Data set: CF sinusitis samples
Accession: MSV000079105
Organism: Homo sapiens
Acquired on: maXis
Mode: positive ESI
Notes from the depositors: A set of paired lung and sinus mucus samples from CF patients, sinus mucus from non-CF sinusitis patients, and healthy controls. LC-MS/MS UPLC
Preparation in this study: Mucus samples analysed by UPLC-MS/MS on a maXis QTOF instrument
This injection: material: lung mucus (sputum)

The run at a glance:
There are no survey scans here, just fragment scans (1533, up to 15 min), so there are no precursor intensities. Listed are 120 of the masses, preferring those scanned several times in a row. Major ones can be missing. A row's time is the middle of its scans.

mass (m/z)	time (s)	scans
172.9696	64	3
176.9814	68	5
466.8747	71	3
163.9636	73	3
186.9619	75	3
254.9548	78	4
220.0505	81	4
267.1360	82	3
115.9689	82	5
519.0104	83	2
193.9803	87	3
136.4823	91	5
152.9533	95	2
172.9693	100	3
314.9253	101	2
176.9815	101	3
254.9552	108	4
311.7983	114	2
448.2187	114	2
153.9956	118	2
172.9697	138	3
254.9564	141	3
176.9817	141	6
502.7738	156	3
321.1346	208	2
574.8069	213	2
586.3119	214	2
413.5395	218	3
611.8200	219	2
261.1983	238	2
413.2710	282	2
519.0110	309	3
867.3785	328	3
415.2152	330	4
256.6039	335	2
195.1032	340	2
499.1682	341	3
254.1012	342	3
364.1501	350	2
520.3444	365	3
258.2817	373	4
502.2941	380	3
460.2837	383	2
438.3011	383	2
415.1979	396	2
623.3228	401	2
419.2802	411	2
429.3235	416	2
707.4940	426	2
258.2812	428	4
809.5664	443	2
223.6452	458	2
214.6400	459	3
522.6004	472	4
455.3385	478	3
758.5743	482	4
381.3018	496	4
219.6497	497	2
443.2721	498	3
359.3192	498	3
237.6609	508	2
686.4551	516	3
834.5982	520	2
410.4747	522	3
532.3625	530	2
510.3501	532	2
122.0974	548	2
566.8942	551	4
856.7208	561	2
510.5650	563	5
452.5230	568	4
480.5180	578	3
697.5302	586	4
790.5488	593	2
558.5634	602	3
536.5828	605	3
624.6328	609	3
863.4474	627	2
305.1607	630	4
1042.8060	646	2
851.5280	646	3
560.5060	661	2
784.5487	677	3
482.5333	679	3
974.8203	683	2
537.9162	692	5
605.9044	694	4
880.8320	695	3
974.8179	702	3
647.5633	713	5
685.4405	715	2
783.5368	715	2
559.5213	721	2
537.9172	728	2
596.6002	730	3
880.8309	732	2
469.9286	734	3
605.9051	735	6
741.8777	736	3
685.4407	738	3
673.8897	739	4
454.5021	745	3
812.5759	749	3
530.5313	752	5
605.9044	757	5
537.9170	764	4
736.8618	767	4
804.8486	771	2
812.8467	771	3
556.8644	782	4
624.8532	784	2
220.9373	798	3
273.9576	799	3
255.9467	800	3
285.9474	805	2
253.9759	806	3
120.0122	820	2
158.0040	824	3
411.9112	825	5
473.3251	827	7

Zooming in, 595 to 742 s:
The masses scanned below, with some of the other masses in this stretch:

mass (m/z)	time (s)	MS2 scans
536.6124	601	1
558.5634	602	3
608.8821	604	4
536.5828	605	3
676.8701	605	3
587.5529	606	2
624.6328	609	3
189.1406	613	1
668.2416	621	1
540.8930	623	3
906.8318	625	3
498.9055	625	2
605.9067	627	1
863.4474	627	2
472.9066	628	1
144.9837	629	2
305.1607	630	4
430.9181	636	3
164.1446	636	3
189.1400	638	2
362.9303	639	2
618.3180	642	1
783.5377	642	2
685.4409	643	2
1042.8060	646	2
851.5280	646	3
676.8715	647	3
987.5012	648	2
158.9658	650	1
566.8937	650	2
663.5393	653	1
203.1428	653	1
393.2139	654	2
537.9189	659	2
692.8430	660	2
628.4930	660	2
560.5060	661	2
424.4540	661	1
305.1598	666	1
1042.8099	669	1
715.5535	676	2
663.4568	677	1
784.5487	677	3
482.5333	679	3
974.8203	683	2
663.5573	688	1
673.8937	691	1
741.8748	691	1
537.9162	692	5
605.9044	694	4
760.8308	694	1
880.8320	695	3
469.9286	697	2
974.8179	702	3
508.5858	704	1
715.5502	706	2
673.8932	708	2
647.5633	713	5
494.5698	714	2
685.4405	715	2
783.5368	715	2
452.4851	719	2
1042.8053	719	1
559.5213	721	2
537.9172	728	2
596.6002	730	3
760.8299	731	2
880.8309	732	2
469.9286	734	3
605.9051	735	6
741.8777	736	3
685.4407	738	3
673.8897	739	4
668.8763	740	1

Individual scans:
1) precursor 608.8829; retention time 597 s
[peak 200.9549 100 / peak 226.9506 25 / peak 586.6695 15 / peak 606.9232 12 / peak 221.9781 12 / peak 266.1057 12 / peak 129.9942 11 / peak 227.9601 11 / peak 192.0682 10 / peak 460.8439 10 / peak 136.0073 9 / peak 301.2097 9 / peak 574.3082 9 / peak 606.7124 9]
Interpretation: Likely inorganic or metal-containing ion. Confidence 0.65.

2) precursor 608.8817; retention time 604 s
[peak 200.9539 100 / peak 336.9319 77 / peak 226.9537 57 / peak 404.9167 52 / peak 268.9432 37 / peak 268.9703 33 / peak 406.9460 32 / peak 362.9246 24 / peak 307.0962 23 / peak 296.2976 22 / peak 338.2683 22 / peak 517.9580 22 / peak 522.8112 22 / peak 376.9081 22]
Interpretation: Likely inorganic or metal-containing ion. Confidence 0.65.

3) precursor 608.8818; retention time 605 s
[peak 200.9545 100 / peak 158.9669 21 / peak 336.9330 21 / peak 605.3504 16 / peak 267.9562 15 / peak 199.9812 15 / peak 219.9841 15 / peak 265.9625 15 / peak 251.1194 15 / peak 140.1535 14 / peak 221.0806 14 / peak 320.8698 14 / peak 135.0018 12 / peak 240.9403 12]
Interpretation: Likely inorganic or metal-containing ion. Confidence 0.65.

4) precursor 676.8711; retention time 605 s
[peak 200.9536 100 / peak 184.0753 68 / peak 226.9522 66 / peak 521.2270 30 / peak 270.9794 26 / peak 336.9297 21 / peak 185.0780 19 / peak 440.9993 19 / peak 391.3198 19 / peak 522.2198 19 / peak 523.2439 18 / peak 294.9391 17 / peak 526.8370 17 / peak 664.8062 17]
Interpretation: Likely inorganic or metal-containing ion. Confidence 0.65.

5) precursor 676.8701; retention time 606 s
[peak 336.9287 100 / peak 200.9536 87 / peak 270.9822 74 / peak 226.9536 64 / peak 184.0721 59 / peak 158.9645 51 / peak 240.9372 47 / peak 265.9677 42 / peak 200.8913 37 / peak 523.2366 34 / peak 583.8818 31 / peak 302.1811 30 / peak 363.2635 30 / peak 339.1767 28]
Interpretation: Likely inorganic or metal-containing ion. Confidence 0.65.

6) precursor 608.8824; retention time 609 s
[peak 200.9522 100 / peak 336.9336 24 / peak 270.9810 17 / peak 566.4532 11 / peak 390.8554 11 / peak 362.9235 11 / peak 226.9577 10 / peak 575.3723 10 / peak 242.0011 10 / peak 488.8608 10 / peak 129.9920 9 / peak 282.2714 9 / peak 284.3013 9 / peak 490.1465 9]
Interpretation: Likely inorganic or metal-containing ion. Confidence 0.65.

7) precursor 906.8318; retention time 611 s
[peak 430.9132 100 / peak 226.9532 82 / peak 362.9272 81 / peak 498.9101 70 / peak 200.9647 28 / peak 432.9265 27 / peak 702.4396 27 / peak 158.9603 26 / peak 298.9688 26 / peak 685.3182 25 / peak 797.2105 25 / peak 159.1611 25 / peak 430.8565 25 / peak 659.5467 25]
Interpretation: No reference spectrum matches. No confident formula.

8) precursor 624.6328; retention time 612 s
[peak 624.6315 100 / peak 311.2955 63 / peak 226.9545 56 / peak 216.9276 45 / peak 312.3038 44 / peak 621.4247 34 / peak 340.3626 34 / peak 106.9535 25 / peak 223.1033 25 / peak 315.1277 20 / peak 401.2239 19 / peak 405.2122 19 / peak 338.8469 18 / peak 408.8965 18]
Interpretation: Ion formula probably C40H82NO3+. Much of the strong signal is not assigned to this ion.

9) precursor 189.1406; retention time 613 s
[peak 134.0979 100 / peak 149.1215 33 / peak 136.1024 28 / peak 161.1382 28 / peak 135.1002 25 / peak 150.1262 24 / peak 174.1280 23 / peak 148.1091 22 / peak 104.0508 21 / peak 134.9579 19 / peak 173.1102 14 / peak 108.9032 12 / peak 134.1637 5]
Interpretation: The ion is C12H17N2+. A better scan would help confirm this.

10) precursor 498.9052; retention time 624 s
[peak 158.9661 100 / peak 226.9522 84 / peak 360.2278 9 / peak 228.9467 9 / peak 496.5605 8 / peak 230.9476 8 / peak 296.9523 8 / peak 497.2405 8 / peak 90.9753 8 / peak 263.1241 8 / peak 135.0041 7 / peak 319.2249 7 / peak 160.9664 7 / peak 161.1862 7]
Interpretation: Likely salt cluster ion. Confidence 0.80.

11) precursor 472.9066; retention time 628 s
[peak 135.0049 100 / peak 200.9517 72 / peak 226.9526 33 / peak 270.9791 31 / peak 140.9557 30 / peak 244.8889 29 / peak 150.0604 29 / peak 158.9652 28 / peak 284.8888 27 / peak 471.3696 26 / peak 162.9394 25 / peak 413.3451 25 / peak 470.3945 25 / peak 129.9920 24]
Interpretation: Likely inorganic or metal-containing ion. Confidence 0.65.

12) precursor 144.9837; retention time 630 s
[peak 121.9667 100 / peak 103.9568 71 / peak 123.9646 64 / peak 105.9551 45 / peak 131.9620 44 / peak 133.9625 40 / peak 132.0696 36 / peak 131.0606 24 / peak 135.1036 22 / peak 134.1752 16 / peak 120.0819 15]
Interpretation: Likely inorganic or metal-containing ion. Confidence 0.80.

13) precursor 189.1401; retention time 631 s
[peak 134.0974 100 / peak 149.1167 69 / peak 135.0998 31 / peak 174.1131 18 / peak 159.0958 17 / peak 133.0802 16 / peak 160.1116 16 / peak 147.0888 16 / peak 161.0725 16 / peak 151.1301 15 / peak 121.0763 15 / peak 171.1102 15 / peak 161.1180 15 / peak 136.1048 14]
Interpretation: The ion is C12H17N2+. A better scan would help confirm this. Much of the strong signal is not assigned to this ion.

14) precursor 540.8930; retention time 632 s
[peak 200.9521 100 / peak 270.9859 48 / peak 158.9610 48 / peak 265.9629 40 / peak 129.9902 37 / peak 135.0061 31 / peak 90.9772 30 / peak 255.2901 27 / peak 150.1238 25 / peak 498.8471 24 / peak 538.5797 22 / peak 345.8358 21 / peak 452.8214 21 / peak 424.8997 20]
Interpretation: Likely inorganic or metal-containing ion. Confidence 0.65.

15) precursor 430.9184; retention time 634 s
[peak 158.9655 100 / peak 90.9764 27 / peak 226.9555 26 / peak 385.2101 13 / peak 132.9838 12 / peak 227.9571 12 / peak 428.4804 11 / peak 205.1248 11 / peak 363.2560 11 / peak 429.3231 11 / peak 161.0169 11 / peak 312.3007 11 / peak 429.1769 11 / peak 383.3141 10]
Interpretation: Likely inorganic or metal-containing ion. A better scan would help confirm this. Confidence 0.75.

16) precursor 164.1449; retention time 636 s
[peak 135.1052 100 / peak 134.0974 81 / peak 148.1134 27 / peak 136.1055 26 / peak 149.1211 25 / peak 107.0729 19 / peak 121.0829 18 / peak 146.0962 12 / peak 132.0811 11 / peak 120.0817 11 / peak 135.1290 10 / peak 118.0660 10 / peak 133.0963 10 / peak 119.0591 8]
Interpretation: Ion C11H18N+, likely [M+H]+ of C11H17N; structure open. A better scan would help confirm this. Confidence 0.91.
Fragment ions:
  107.0729: C7H9N+•
  120.0817: C8H10N+ (loss of C3H8)
  134.0974: C9H12N+ (loss of C2H6)
  135.1052: C9H13N+•
  148.1134: C10H14N+ (loss of CH4)
  149.1211: C10H15N+•

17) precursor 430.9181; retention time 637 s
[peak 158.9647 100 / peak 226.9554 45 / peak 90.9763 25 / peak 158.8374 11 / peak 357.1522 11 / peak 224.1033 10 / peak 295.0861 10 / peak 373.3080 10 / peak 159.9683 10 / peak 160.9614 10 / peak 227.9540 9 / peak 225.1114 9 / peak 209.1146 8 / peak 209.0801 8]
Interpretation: Likely inorganic or metal-containing ion. A better scan would help confirm this. Confidence 0.77.

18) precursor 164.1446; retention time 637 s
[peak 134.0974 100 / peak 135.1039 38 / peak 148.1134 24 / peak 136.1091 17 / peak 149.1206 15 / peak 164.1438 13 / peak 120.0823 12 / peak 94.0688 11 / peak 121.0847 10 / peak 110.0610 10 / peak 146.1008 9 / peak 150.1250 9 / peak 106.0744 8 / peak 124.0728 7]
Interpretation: Ion C11H18N+, likely [M+H]+ of C11H17N; structure open. A better scan would help confirm this. Confidence 0.91.
Fragment ions:
  120.0823: C8H10N+ (loss of C3H8)
  134.0974: C9H12N+ (loss of C2H6)
  148.1134: C10H14N+ (loss of CH4)
  149.1206: C10H15N+•
  164.1438: precursor

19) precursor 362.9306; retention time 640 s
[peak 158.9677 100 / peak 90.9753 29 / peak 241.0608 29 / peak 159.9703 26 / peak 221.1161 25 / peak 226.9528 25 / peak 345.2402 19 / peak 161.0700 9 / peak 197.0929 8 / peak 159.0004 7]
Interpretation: Likely inorganic or metal-containing ion. Confidence 0.80.

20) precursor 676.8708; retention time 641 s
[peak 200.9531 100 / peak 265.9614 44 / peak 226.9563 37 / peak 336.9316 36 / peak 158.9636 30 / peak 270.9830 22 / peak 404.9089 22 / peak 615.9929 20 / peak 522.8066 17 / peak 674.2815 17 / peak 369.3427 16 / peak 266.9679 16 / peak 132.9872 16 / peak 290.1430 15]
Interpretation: Likely inorganic or metal-containing ion. Confidence 0.65.

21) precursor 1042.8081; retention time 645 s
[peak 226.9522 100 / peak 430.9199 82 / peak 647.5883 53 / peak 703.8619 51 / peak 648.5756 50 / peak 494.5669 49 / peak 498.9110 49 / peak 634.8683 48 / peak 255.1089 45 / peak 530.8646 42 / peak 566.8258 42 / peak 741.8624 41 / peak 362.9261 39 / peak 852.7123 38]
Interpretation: Ion formula probably C64H109NNaO8+. Another ion of the same compound would help confirm this. Much of the strong signal is not assigned to this ion.

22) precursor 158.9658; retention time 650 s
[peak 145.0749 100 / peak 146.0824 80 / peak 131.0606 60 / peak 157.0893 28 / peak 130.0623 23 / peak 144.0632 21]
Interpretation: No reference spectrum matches. No confident formula.

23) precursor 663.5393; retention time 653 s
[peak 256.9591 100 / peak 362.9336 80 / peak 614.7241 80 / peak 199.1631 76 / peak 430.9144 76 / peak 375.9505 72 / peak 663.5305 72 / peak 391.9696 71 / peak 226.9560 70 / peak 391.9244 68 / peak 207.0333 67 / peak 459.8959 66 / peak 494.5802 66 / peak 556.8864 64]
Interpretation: Likely inorganic or metal-containing ion. Confidence 0.65.

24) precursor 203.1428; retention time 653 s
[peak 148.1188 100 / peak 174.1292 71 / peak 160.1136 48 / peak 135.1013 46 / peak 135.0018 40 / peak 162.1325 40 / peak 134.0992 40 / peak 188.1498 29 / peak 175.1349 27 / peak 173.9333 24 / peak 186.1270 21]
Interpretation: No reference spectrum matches. No confident formula.

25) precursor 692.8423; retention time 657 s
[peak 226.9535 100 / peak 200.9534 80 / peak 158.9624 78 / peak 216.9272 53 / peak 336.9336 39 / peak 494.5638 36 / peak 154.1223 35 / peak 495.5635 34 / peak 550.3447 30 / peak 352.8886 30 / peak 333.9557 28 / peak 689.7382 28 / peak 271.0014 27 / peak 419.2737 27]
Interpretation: Likely inorganic or metal-containing ion. Confidence 0.65.

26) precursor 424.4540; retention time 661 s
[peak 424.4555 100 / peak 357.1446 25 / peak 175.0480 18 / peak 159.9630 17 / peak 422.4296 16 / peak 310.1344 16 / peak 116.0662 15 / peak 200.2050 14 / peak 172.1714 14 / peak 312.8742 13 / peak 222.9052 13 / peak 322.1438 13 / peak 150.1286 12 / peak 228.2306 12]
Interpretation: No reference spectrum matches. No confident formula.

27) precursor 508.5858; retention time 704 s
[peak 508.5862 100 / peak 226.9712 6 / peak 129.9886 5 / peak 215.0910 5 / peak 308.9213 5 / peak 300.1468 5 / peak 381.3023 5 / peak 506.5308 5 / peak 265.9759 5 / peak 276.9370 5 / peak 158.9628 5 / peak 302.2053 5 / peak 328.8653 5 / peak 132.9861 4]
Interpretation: Ion formula probably C35H74N+.

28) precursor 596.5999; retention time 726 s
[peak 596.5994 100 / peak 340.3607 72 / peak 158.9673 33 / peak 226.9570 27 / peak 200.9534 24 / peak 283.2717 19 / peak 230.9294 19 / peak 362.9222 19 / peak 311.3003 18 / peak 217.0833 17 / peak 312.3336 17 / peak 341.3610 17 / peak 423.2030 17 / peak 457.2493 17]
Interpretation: Ion formula probably C38H78NO3+. A better scan would help confirm this. Much of the strong signal is not assigned to this ion.

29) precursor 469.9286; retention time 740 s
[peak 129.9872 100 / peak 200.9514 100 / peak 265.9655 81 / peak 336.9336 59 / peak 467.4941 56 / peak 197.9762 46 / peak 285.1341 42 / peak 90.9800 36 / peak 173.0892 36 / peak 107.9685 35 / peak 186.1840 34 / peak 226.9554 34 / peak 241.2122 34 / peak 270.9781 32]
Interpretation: Likely inorganic or metal-containing ion. Confidence 0.65.

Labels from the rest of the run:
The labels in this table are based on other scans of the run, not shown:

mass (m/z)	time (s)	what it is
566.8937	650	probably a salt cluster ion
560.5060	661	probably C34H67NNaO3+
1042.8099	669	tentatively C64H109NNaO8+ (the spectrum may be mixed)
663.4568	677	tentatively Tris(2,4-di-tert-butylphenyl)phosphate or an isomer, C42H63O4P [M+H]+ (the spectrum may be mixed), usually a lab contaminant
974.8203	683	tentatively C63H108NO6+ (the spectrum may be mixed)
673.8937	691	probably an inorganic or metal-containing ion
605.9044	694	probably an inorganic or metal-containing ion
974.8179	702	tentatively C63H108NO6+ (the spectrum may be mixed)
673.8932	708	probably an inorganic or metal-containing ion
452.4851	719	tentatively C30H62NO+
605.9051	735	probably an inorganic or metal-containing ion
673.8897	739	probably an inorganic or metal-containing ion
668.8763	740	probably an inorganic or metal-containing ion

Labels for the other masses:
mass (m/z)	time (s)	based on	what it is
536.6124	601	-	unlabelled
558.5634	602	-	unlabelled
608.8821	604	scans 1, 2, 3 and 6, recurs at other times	probably an inorganic or metal-containing ion (perhaps background, or a peak's tail)
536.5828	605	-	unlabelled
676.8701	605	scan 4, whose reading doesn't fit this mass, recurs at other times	unlabelled (perhaps background, or a peak's tail)
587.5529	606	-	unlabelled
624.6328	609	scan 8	tentatively C40H82NO3+ (the spectrum may be mixed)
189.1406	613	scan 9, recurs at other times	probably C12H17N2+ (perhaps background, or a peak's tail)
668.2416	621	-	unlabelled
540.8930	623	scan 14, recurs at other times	probably an inorganic or metal-containing ion (perhaps background, or a peak's tail)
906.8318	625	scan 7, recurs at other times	unlabelled (perhaps background, or a peak's tail)
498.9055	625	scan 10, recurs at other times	probably a salt cluster ion (perhaps background, or a peak's tail)
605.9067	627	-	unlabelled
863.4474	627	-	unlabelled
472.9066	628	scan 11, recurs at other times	probably an inorganic or metal-containing ion (perhaps background, or a peak's tail)
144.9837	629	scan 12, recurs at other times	probably an inorganic or metal-containing ion (perhaps background, or a peak's tail)
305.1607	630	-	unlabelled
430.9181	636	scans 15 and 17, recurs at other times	probably an inorganic or metal-containing ion (perhaps background, or a peak's tail)
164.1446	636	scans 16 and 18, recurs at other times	probably C11H17N [M+H]+ (perhaps background, or a peak's tail)
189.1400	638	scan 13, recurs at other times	probably C12H17N2+ (the spectrum may be mixed) (perhaps background, or a peak's tail)
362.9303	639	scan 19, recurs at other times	probably an inorganic or metal-containing ion (perhaps background, or a peak's tail)
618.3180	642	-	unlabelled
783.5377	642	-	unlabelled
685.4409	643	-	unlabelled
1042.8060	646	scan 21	tentatively C64H109NNaO8+ (the spectrum may be mixed)
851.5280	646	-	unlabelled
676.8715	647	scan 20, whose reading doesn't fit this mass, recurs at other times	unlabelled (perhaps background, or a peak's tail)
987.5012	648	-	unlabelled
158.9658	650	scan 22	unlabelled
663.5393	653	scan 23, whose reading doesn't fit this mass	unlabelled
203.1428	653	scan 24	unlabelled
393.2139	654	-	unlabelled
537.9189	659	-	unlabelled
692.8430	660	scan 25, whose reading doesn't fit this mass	unlabelled
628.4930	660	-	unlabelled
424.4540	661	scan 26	unlabelled
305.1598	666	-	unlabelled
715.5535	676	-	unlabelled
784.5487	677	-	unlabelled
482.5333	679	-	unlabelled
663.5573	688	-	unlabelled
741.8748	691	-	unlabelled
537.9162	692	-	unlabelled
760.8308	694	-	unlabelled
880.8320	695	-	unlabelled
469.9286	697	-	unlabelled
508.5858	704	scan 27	tentatively C35H74N+
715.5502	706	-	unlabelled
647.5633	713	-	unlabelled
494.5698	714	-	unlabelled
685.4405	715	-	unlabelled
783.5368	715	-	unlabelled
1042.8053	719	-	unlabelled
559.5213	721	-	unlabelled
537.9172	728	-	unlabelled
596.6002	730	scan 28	tentatively C38H78NO3+ (the spectrum may be mixed)
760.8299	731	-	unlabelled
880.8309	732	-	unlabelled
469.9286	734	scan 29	probably an inorganic or metal-containing ion
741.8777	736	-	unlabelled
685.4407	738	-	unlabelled